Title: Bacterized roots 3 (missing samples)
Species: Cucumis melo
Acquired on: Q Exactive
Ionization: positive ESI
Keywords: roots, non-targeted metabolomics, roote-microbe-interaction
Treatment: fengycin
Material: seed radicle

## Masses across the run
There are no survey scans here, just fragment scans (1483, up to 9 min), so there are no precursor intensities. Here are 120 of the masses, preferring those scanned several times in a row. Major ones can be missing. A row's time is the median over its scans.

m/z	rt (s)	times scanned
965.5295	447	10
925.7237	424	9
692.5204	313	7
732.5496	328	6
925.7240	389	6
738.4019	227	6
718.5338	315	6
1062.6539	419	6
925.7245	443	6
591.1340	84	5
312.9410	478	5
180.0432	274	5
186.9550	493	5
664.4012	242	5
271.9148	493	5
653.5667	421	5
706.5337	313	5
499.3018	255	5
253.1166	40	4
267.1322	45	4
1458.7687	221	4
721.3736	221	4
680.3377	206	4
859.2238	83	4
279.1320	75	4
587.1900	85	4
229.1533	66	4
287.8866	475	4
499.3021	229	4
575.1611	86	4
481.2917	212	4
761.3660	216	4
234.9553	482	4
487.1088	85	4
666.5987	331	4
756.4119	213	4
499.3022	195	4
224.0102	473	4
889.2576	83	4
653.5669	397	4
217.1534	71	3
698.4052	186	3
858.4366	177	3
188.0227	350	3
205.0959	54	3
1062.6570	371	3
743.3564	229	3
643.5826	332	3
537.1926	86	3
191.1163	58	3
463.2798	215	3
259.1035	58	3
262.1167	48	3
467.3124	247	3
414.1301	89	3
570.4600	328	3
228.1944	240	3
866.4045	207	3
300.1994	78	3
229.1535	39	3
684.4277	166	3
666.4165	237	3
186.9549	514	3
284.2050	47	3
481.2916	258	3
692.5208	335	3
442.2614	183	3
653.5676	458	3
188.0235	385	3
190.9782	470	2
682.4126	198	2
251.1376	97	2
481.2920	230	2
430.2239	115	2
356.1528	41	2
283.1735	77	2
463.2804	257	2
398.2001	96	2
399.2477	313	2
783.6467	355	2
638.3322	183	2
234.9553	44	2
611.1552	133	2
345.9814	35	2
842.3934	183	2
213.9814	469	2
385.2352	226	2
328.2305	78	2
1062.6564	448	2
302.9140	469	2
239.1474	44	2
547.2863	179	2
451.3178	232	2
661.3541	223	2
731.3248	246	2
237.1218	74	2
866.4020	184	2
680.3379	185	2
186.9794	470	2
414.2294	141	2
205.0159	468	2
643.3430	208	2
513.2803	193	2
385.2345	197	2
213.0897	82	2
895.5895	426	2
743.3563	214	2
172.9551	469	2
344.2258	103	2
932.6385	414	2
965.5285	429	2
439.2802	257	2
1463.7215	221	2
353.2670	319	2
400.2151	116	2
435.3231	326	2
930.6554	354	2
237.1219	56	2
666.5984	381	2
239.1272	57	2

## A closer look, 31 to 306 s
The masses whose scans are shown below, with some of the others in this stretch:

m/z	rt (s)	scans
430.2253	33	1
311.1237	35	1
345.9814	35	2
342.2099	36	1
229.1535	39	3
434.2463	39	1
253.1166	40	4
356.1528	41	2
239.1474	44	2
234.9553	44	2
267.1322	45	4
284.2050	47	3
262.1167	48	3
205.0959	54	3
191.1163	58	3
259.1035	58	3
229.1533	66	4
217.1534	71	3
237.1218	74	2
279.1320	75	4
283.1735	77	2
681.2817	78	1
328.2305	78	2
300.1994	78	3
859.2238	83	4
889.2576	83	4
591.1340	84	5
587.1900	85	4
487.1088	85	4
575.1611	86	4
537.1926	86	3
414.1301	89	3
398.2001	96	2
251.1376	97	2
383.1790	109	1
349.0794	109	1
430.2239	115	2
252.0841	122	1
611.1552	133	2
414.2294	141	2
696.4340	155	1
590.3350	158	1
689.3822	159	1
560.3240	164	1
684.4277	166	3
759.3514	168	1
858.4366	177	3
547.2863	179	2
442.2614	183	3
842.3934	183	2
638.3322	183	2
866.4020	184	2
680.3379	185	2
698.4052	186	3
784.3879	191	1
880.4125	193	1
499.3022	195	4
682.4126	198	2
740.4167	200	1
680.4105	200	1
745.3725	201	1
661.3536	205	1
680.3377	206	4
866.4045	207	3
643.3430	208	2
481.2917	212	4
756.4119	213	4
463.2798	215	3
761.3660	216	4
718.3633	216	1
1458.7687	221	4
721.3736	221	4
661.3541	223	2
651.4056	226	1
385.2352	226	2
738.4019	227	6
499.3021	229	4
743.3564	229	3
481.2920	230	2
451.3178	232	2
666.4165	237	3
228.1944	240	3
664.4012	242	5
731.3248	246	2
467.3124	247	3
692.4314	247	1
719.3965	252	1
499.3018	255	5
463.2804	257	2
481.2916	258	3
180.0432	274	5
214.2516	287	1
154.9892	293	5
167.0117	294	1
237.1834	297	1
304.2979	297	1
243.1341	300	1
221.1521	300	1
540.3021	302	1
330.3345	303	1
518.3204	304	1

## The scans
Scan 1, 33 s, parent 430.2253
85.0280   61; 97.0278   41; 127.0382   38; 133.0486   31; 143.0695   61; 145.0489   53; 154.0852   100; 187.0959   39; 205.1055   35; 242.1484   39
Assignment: Tentative composition C17H36NO11+. Estimated probability 0.52.
Peaks:
205.1055 = C9H17O5+
187.0959 = C9H15O4+
154.0852 = C8H12NO2+
145.0489 = C6H9O4+
143.0695 = C7H11O3+
133.0486 = C5H9O4+
127.0382 = C6H7O3+
97.0278 = C5H5O2+
85.0280 = C4H5O2+

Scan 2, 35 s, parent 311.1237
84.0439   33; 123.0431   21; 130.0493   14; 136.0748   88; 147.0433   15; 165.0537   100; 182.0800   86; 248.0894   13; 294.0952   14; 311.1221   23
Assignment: Likely Glutamyltyrosine, NC(CCC(=O)NC(Cc1ccc(O)cc1)C(=O)O)C(=O)O (C14H18N2O6, [M+H]+). Estimated probability 0.88. Class: Carboxylic acids and derivatives.
Peaks:
311.1221 = precursor
294.0952 = C14H16NO6+
248.0894 = C13H14NO4+
182.0800 = C9H12NO3+
165.0537 = C9H9O3+
147.0433 = C9H7O2+
136.0748 = C8H10NO+ tyrosine immonium
130.0493 = C5H8NO3+
123.0431 = C7H7O2+
84.0439 = C4H6NO+
Structure candidates for C14H18N2O6 [M+H]+, most likely first:
88% Glutamyltyrosine, NC(CCC(=O)NC(Cc1ccc(O)cc1)C(=O)O)C(=O)O
12% not listed

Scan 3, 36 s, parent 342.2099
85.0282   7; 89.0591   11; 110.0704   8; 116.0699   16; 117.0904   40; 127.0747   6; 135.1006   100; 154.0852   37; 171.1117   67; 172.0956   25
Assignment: Small ions: 172.0956 C8H14NO3+, 171.1117 C8H15N2O2+, 154.0852 C8H12NO2+, 135.1006 C6H15O3+, 127.0747 C7H11O2+, 117.0904 C6H13O2+, 116.0699 C5H10NO2+, 110.0704 C5H8N3+, 89.0591 C4H9O2+, 85.0282 C4H5O2+.

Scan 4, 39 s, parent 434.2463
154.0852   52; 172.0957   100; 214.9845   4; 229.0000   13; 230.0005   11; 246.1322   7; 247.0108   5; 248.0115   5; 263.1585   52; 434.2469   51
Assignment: Small ions: 172.0957 C8H14NO3+, 154.0852 C8H12NO2+.

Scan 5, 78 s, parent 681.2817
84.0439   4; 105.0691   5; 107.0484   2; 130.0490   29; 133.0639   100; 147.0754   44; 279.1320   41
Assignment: Small ions: 147.0754 C5H11N2O3+, 130.0490 C5H8NO3+, 105.0691 C8H9+. Formula candidates: C32H45N2O14+, score 0.41.

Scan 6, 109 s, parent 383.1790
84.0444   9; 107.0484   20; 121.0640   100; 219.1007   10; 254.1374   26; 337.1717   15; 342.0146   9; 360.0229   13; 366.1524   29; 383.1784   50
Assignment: Likely formula C18H26N2O7 ([M+H]+, ion C18H27N2O7+). Estimated probability 0.85. Class: Carboxylic acids and derivatives.
Peaks:
383.1784 = precursor
366.1524 = C18H24NO7+
254.1374 = C13H20NO4+
219.1007 = C13H15O3+
121.0640 = C8H9O+
107.0484 = C7H7O+
84.0444 = C4H6NO+

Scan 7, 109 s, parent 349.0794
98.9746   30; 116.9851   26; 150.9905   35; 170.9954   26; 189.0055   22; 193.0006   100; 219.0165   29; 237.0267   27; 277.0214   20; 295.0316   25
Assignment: Formula candidates: C15H19NaO6P+, score 0.12.

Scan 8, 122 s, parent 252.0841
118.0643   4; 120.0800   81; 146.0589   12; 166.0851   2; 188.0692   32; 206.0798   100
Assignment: Likely n-carboxyacetyl-d-phenylalanine, O=C(O)CC(=O)NC(Cc1ccccc1)C(=O)O (C12H13NO5, [M+H]+). Estimated probability 0.75. Class: Carboxylic acids and derivatives.
Peaks:
206.0798 = C11H12NO3+
188.0692 = C11H10NO2+
146.0589 = C9H8NO+
120.0800 = C8H10N+ phenylalanine immonium
Structure candidates for C12H13NO5 [M+H]+, most likely first:
75% n-carboxyacetyl-d-phenylalanine, O=C(O)CC(=O)NC(Cc1ccccc1)C(=O)O
25% not listed

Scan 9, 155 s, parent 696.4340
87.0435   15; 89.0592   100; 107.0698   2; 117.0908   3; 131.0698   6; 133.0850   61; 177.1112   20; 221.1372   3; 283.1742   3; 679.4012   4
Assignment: Likely HO-PEG15-OH, OCCOCCOCCOCCOCCOCCOCCOCCOCCOCCOCCOCCOCCOCCOCCO (C30H62O16, [M+NH4]+). Estimated probability 0.89. Class: Organooxygen compounds.
Peaks:
177.1112 = C8H17O4+
133.0850 = C6H13O3+
131.0698 = C6H11O3+
89.0592 = C4H9O2+
87.0435 = C4H7O2+
Structure candidates for C30H62O16 [M+NH4]+, most likely first:
89% HO-PEG15-OH, OCCOCCOCCOCCOCCOCCOCCOCCOCCOCCOCCOCCOCCOCCOCCO
11% not listed

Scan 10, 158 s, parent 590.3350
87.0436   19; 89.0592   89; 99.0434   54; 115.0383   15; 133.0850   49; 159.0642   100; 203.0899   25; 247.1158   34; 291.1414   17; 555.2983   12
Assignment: Mass differences fit H2O + NH3 to 555.2983. Small ions: 159.0642 C7H11O4+, 133.0850 C6H13O3+, 115.0383 C5H7O3+, 99.0434 C5H7O2+, 89.0592 C4H9O2+, 87.0436 C4H7O2+. Commonly read as 133.0850 (polyethylene glycol unit), 89.0592 (polyethylene glycol unit), though other structures fit.

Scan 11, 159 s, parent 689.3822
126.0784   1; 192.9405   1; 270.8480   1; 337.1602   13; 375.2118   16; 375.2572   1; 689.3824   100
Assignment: Tentative composition C36H58NaO11+. Estimated probability 0.85.
Peaks:
689.3824 = precursor
375.2118 = C20H32NaO5+
337.1602 = C16H26NaO6+

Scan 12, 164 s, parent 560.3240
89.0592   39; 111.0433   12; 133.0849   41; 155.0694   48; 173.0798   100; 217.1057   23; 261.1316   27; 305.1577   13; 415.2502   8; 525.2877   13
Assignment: Tentatively O=C(O)CCCCC(=O)OCCOCCOCCOCCOCCOCCOCCOCCOCCO or a related isomer (C24H46O13, [M+NH4]+). Estimated probability 0.51.
Peaks:
525.2877 = C24H45O12+
415.2502 = C18H39O10+
305.1577 = C14H25O7+
261.1316 = C12H21O6+
217.1057 = C10H17O5+
173.0798 = C8H13O4+
155.0694 = C8H11O3+
133.0849 = C6H13O3+
111.0433 = C6H7O2+
89.0592 = C4H9O2+
Structure candidates for C24H46O13 [M+NH4]+, most likely first:
41% O=C(O)CCCCC(=O)OCCOCCOCCOCCOCCOCCOCCOCCOCCO
59% not listed

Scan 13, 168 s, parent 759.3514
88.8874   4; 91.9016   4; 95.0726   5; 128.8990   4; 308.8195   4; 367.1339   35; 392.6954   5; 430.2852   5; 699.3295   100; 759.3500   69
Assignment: Tentative composition C38H56NaO14+. Estimated probability 0.82. Class: Steroids and steroid derivatives.
Peaks:
759.3500 = precursor
699.3295 = C36H52NaO12+
367.1339 = C16H24NaO8+
Structure candidates for C38H56O14 [M+Na]+, most likely first:
16% CC(=O)OC(C)(C)C=CC(=O)C(C)(O)C1C(O)CC2(C)C3CC=C4C(CC(OC5OC(CO)C(O)C(O)C5O)C(=O)C4(C)C)C3(CO)C(=O)CC12C
84% not listed

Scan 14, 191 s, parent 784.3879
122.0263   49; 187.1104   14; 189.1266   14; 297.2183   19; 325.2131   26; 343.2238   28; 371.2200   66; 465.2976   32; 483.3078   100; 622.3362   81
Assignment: Likely formula C39H61NO13S ([M+H]+, ion C39H62NO13S+). Estimated probability 0.75.
Peaks:
622.3362 = C33H52NO8S+
483.3078 = C30H43O5+
465.2976 = C30H41O4+
371.2200 = C23H31O4+
343.2238 = C22H31O3+
325.2131 = C22H29O2+
297.2183 = C21H29O+
189.1266 = C13H17O+
187.1104 = C13H15O+
122.0263 = C3H8NO2S+

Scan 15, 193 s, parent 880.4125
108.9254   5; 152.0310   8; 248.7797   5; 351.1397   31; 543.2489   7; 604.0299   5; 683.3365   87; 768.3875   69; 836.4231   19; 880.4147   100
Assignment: Mass differences fit CO2 to 836.4231.

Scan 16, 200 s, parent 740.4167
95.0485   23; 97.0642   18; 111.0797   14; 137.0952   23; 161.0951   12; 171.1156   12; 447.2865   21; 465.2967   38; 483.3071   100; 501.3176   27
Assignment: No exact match. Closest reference: Cucurbitacin B 2-O-beta-D-glucoside, CC(=O)OC(C)(C)C=CC(=O)C(C)(O)C1C(O)CC2(C)C3CC=C4C(CC(OC5OC(CO)C(O)C(O)C5O)C(=O)C4(C)C)C3(C)C(=O)CC12C ([M+NH4]+ 738.4059), shifted by +2.0157 (+H2). That gives C38H58O13 ([M+NH4]+). The link is tentative.
Peaks:
501.3176 = C30H45O6+
483.3071 = C30H43O5+
171.1156 = C13H15+
161.0951 = C11H13O+
137.0952 = C9H13O+
111.0797 = C7H11O+
97.0642 = C6H9O+
95.0485 = C6H7O+

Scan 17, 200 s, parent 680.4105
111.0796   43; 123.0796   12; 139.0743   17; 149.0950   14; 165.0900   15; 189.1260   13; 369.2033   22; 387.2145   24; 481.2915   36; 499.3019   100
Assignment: Small ions: 149.0950 C10H13O+, 123.0796 C8H11O+, 111.0796 C7H11O+. Formula candidates: C40H58NO8+, score 0.43; C33H63NO11P+, score 0.28.

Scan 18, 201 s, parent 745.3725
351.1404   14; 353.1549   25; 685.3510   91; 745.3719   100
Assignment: Comes out with scan 16, and the two masses fit one molecule, C38H58O13, as [M+NH4]+ there and [M+Na]+ here. Tentatively CC(=O)OC(C)(C)C=CC(=O)C(C)(O)C1C(O)CC2(C)C3CC=C4C(CC(OC5OC(CO)C(O)C(O)C5O)C(O)C4(C)C)C3(C)C(=O)CC12C or a related isomer (C38H58O13, [M+Na]+). Estimated probability 0.51. Class: Steroids and steroid derivatives.
Peaks:
745.3719 = precursor
685.3510 = C36H54NaO11+
353.1549 = C16H26NaO7+
Structure candidates for C38H58O13 [M+Na]+, most likely first:
37% CC(=O)OC(C)(C)C=CC(=O)C(C)(O)C1C(O)CC2(C)C3CC=C4C(CC(OC5OC(CO)C(O)C(O)C5O)C(O)C4(C)C)C3(C)C(=O)CC12C
4% CC(=O)OC(C)(C)C=CC(=O)C(C)(O)C1C(O)CC2(C)C3CC=C4C(CC(O)C(OC5OC(CO)C(O)C(O)C5O)C4(C)C)C3(C)C(=O)CC12C (in silico)
59% not listed

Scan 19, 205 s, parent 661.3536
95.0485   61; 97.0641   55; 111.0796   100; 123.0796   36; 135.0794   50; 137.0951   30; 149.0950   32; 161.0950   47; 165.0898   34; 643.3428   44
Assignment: Likely formula C36H52O11 ([M+H]+, ion C36H53O11+). Estimated probability 0.72. Class: Steroids and steroid derivatives.
Peaks:
643.3428 = C36H51O10+
165.0898 = C10H13O2+
161.0950 = C11H13O+
149.0950 = C10H13O+
137.0951 = C9H13O+
135.0794 = C9H11O+
123.0796 = C8H11O+
111.0796 = C7H11O+
97.0641 = C6H9O+
95.0485 = C6H7O+

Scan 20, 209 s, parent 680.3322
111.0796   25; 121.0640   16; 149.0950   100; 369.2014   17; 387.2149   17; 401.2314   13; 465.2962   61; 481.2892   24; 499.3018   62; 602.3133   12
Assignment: Small ions: 149.0950 C10H13O+, 121.0640 C8H9O+, 111.0796 C7H11O+.

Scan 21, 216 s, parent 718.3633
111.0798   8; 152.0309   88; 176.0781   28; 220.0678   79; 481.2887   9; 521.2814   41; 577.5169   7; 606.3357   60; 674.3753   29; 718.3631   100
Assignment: Mass differences fit CO2 to 674.3753. Small ions: 111.0798 C7H11O+. Formula candidates: C38H53N3NaO9+, score 0.20.

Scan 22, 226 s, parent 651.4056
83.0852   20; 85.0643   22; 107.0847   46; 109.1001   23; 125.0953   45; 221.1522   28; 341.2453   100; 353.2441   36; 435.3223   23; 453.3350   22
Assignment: Likely formula C36H58O10 ([M+H]+, ion C36H59O10+). Estimated probability 0.83.
Peaks:
453.3350 = C30H45O3+
353.2441 = C24H33O2+
341.2453 = C23H33O2+
221.1522 = C14H21O2+
125.0953 = C8H13O+
109.1001 = C8H13+
107.0847 = C8H11+
85.0643 = C5H9O+
83.0852 = C6H11+

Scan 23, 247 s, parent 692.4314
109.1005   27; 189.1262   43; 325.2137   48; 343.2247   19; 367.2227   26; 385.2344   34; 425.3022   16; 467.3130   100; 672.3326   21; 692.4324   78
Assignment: Likely formula C38H58O10 ([M+NH4]+, ion C38H62NO10+). Estimated probability 0.90. Class: Steroids and steroid derivatives.
Peaks:
692.4324 = precursor
467.3130 = C30H43O4+
425.3022 = C28H41O3+
385.2344 = C24H33O4+
367.2227 = C24H31O3+
343.2247 = C22H31O3+
325.2137 = C22H29O2+
189.1262 = C13H17O+
109.1005 = C8H13+

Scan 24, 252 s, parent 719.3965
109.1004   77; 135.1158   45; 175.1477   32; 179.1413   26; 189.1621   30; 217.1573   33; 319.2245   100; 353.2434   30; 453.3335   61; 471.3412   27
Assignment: Tentative composition C39H59O12+. This ion alone may not settle the call. Estimated probability 0.90.
Peaks:
453.3335 = C30H45O3+
319.2245 = C20H31O3+
217.1573 = C15H21O+
189.1621 = C14H21+
179.1413 = C12H19O+
175.1477 = C13H19+
135.1158 = C10H15+
109.1004 = C8H13+

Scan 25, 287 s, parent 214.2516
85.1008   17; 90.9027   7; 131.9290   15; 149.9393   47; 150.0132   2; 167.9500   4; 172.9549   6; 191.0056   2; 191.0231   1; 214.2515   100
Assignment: Tentative composition C14H32N+.

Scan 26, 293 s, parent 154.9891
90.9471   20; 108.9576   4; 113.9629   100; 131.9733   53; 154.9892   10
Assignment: Likely inorganic or metal-containing ion. Estimated probability 0.80.

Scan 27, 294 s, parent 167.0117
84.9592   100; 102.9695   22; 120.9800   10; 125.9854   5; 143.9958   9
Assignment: Likely inorganic or metal-containing ion. Estimated probability 0.80.

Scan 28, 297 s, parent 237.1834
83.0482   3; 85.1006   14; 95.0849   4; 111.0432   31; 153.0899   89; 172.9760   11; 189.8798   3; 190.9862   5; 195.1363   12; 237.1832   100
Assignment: Likely CCCCCCc1c(O)cc(CCC)cc1O (C15H24O2, [M+H]+). Estimated probability 0.90. Class: Benzene and substituted derivatives.
Peaks:
237.1832 = precursor
195.1363 = C12H19O2+
153.0899 = C9H13O2+
111.0432 = C6H7O2+
95.0849 = C7H11+
85.1006 = C6H13+
Structure candidates for C15H24O2 [M+H]+, most likely first:
90% CCCCCCc1c(O)cc(CCC)cc1O
10% not listed

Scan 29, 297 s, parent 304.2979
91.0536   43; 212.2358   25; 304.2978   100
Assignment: Benzododecinium, CCCCCCCCCCCC[N+](C)(C)Cc1ccccc1 or a close isomer (C21H38N, [M]+). Estimated probability 0.97. Class: Benzene and substituted derivatives.
Peaks:
304.2978 = precursor
212.2358 = C14H30N+
91.0536 = C7H7+

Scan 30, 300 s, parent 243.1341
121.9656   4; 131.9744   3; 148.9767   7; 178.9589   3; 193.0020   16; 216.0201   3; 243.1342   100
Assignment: Ion formula C14H20NaO2+; adduct and structure open. This ion alone may not settle the call.

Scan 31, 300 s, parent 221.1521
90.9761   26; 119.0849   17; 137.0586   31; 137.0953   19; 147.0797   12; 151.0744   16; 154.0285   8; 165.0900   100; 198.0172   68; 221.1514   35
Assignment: Tentatively 2,6-Di-tert-butyl-1,4-benzoquinone, CC(C)(C)C1=CC(=O)C=C(C(C)(C)C)C1=O (C14H20O2, [M+H]+). Estimated probability 0.60.
Peaks:
221.1514 = precursor
165.0900 = C10H13O2+
151.0744 = C9H11O2+
147.0797 = C10H11O+
137.0953 = C9H13O+
137.0586 = C8H9O2+
119.0849 = C9H11+
Structure candidates for C14H20O2 [M+H]+, most likely first:
60% 2,6-Di-tert-butyl-1,4-benzoquinone, CC(C)(C)C1=CC(=O)C=C(C(C)(C)C)C1=O
7% CC(C)(C)C1=CC(=O)C(C(C)(C)C)=CC1=O
6% 2,2,5,7,8-Pentamethyl-6-chromanol, Cc1c(C)c2c(c(C)c1O)CCC(C)(C)O2
4% 2,6-di(butan-2-yl)cyclohexa-2,5-diene-1,4-dione, CCC(C)C1=CC(=O)C=C(C(C)CC)C1=O
23% not listed

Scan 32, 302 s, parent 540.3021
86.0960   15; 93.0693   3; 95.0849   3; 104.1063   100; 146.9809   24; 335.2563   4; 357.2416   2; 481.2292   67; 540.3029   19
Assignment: Likely formula C26H48NO7P ([M+Na]+, ion C26H48NNaO7P+). Estimated probability 0.98. Class: Glycerophospholipids.
Peaks:
540.3029 = precursor
481.2292 = C23H39NaO7P+
335.2563 = C21H35O3+
146.9809 = C2H5NaO4P+
104.1063 = C5H14NO+
86.0960 = C5H12N+

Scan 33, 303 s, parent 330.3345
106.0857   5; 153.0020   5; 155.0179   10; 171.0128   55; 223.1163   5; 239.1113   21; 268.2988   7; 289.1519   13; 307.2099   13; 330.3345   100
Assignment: Tentative composition C20H44NO2+. This spectrum alone may not be enough to confirm it. Much of the strong signal is not assigned to this ion.

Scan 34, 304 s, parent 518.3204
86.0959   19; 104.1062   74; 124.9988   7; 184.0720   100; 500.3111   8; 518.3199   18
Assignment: Comes out with scan 32, and the two masses fit one molecule, C26H48NO7P, as [M+Na]+ there and [M+H]+ here. Lipid: LPC 18:3 (C26H48NO7P, [M+H]+).
Peaks:
518.3199 = precursor
500.3111 = C26H47NO6P+
184.0720 = C5H15NO4P+
124.9988 = C2H6O4P+
104.1062 = C5H14NO+
86.0959 = C5H12N+

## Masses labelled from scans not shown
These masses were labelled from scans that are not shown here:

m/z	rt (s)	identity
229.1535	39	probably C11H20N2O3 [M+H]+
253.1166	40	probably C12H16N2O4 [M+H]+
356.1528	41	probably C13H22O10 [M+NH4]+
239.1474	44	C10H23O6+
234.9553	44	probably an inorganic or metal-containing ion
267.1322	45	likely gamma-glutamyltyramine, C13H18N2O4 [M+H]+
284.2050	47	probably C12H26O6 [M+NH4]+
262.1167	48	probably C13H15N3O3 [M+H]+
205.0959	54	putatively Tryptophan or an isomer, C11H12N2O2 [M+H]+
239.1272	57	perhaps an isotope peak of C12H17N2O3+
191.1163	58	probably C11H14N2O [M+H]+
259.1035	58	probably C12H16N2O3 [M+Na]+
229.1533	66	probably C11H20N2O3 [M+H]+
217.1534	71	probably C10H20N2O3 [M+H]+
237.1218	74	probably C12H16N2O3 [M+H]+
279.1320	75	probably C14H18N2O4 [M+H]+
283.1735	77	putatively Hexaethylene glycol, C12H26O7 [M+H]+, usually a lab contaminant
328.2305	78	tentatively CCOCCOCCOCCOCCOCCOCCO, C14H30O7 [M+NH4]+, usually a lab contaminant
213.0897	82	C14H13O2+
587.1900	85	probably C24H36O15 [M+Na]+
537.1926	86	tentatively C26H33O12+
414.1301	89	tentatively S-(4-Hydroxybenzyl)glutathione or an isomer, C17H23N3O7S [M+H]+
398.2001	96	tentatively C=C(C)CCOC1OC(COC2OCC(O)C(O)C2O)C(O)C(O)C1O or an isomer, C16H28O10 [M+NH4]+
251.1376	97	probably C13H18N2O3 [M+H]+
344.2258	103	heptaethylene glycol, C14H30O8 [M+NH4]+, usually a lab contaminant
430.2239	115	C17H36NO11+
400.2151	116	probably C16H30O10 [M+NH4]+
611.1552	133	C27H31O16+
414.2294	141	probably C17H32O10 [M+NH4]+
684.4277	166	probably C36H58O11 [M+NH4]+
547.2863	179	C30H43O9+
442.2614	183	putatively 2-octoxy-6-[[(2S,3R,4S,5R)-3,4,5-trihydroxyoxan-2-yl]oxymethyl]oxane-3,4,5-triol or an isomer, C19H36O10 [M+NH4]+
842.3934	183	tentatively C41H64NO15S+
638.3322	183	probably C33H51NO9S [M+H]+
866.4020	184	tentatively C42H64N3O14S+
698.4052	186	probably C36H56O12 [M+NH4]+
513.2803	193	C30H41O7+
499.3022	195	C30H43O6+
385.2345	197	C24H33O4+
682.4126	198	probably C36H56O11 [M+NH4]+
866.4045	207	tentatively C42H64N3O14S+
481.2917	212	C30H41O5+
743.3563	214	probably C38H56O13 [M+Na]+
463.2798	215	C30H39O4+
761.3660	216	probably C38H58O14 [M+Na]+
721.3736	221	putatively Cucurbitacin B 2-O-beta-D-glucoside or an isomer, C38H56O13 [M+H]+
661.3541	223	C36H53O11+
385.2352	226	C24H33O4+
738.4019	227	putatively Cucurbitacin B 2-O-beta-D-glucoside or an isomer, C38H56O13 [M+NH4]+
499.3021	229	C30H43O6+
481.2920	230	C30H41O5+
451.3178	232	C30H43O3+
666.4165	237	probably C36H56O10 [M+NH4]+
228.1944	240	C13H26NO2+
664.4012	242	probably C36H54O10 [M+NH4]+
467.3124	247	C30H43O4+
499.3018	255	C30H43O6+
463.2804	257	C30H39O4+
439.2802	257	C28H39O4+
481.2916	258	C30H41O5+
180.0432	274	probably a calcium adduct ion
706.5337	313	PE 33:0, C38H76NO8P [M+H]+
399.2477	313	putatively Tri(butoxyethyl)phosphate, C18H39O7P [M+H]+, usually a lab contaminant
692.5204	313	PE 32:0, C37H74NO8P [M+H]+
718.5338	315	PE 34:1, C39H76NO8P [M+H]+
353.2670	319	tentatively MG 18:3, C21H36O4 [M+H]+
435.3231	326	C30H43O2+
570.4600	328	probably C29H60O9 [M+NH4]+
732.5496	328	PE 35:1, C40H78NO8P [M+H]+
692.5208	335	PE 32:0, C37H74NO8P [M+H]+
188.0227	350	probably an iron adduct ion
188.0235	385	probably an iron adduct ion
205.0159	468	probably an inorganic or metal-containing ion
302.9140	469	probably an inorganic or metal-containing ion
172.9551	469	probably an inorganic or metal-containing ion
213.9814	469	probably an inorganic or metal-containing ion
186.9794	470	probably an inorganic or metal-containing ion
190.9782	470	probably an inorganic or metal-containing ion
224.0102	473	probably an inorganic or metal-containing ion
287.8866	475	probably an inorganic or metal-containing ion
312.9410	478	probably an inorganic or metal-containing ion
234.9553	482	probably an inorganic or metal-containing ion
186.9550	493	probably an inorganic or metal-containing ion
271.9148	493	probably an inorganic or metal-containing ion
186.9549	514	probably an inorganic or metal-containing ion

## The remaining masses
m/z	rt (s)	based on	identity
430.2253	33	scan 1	tentatively C17H36NO11+
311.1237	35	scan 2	likely Glutamyltyrosine, C14H18N2O6 [M+H]+
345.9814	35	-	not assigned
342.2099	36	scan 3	not assigned
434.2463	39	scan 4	not assigned
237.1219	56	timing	probably [M+H]+ of the molecule that gives 259.1035 (C12H16N2O3)
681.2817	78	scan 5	not assigned
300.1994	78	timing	probably [M+NH4]+ of the molecule that gives 283.1735 (putatively Hexaethylene glycol), usually a lab contaminant
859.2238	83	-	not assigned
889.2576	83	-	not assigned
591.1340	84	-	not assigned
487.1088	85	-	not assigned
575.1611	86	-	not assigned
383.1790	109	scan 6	probably C18H26N2O7 [M+H]+
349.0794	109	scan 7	not assigned
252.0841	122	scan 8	likely n-carboxyacetyl-d-phenylalanine, C12H13NO5 [M+H]+
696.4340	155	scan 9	likely HO-PEG15-OH, C30H62O16 [M+NH4]+, usually a lab contaminant
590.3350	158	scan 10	not assigned
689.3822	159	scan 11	tentatively C36H58NaO11+
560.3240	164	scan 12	tentatively O=C(O)CCCCC(=O)OCCOCCOCCOCCOCCOCCOCCOCCOCCO or an isomer, C24H46O13 [M+NH4]+, usually a lab contaminant
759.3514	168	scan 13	tentatively C38H56NaO14+
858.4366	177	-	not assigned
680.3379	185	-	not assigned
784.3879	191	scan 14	probably C39H61NO13S [M+H]+
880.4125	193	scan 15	not assigned
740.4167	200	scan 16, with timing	probably [M+NH4]+ of the molecule that gives 745.3725 (C38H58O13)
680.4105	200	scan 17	not assigned
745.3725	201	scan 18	tentatively CC(=O)OC(C)(C)C=CC(=O)C(C)(O)C1C(O)CC2(C)C3CC=C4C(CC(OC5OC(CO)C(O)C(O)C5O)C(O)C4(C)C)C3(C)C(=O)CC12C or an isomer, C38H58O13 [M+Na]+
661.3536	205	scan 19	probably C36H52O11 [M+H]+
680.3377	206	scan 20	not assigned
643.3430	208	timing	probably [M+H-H2O]+ of the molecule that gives 661.3536 (C36H52O11)
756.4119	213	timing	probably [M+NH4]+ of the molecule that gives 761.3660 (C38H58O14)
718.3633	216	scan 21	not assigned
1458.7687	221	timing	probably [2M+NH4]+ of the molecule that gives 721.3736 (putatively Cucurbitacin B 2-O-beta-D-glucoside or an isomer)
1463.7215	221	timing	probably [2M+Na]+ of the molecule that gives 721.3736 (putatively Cucurbitacin B 2-O-beta-D-glucoside or an isomer)
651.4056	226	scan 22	probably C36H58O10 [M+H]+
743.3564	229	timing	probably [M+Na]+ of the molecule that gives 738.4019 (putatively Cucurbitacin B 2-O-beta-D-glucoside or an isomer)
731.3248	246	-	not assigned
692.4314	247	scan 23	probably C38H58O10 [M+NH4]+
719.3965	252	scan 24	tentatively C39H59O12+
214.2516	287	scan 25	tentatively C14H32N+
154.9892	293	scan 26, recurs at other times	probably an inorganic or metal-containing ion (perhaps background, or a peak's tail)
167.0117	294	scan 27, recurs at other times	probably an inorganic or metal-containing ion (perhaps background, or a peak's tail)
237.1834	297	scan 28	likely CCCCCCc1c(O)cc(CCC)cc1O, C15H24O2 [M+H]+
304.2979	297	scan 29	Benzododecinium or an isomer, C21H38N [M]+, usually a lab contaminant
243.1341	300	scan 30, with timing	probably [M+Na]+ of the molecule that gives 221.1521 (tentatively 2,6-Di-tert-butyl-1,4-benzoquinone), usually a lab contaminant
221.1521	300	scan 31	tentatively 2,6-Di-tert-butyl-1,4-benzoquinone, C14H20O2 [M+H]+, usually a lab contaminant
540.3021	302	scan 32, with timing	probably [M+Na]+ of the molecule that gives 518.3204 (LPC 18:3)
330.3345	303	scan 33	tentatively C20H44NO2+ (the spectrum may be mixed)
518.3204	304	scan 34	LPC 18:3, C26H48NO7P [M+H]+
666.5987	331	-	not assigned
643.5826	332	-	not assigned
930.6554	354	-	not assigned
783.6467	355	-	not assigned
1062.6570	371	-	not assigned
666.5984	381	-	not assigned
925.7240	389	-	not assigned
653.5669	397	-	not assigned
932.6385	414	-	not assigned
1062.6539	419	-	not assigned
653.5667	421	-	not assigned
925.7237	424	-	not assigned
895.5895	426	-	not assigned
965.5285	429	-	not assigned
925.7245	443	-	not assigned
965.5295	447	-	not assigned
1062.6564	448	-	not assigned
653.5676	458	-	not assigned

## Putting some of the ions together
- At 58 s, 2 masses probably come from one molecule, C12H16N2O3: 259.1035 [M+Na]+ and 237.1219 [M+H]+.
- At 77 s, 2 masses probably come from one molecule, putatively Hexaethylene glycol (C12H26O7), usually a lab contaminant: 283.1735 [M+H]+ and 300.1994 [M+NH4]+.
- At 201 s, 2 masses probably come from one molecule, tentatively CC(=O)OC(C)(C)C=CC(=O)C(C)(O)C1C(O)CC2(C)C3CC=C4C(CC(OC5OC(CO)C(O)C(O)C5O)C(O)C4(C)C)C3(C)C(=O)CC12C or an isomer (C38H58O13): 745.3725 [M+Na]+ and 740.4167 [M+NH4]+.
- At 205 s, 2 masses probably come from one molecule, C36H52O11: 661.3536 [M+H]+ and 643.3430 [M+H-H2O]+.
- At 216 s, 2 masses probably come from one molecule, C38H58O14: 761.3660 [M+Na]+ and 756.4119 [M+NH4]+.
- At 221 s, 3 masses probably come from one molecule, putatively Cucurbitacin B 2-O-beta-D-glucoside or an isomer (C38H56O13): 721.3736 [M+H]+, 1463.7215 [2M+Na]+ and 1458.7687 [2M+NH4]+.
- At 227 s, 2 masses probably come from one molecule, putatively Cucurbitacin B 2-O-beta-D-glucoside or an isomer (C38H56O13): 738.4019 [M+NH4]+ and 743.3564 [M+Na]+.
- At 300 s, 2 masses probably come from one molecule, tentatively 2,6-Di-tert-butyl-1,4-benzoquinone (C14H20O2), usually a lab contaminant: 221.1521 [M+H]+ and 243.1341 [M+Na]+.
- At 304 s, 2 masses probably come from one molecule, LPC 18:3 (C26H48NO7P): 518.3204 [M+H]+ and 540.3021 [M+Na]+.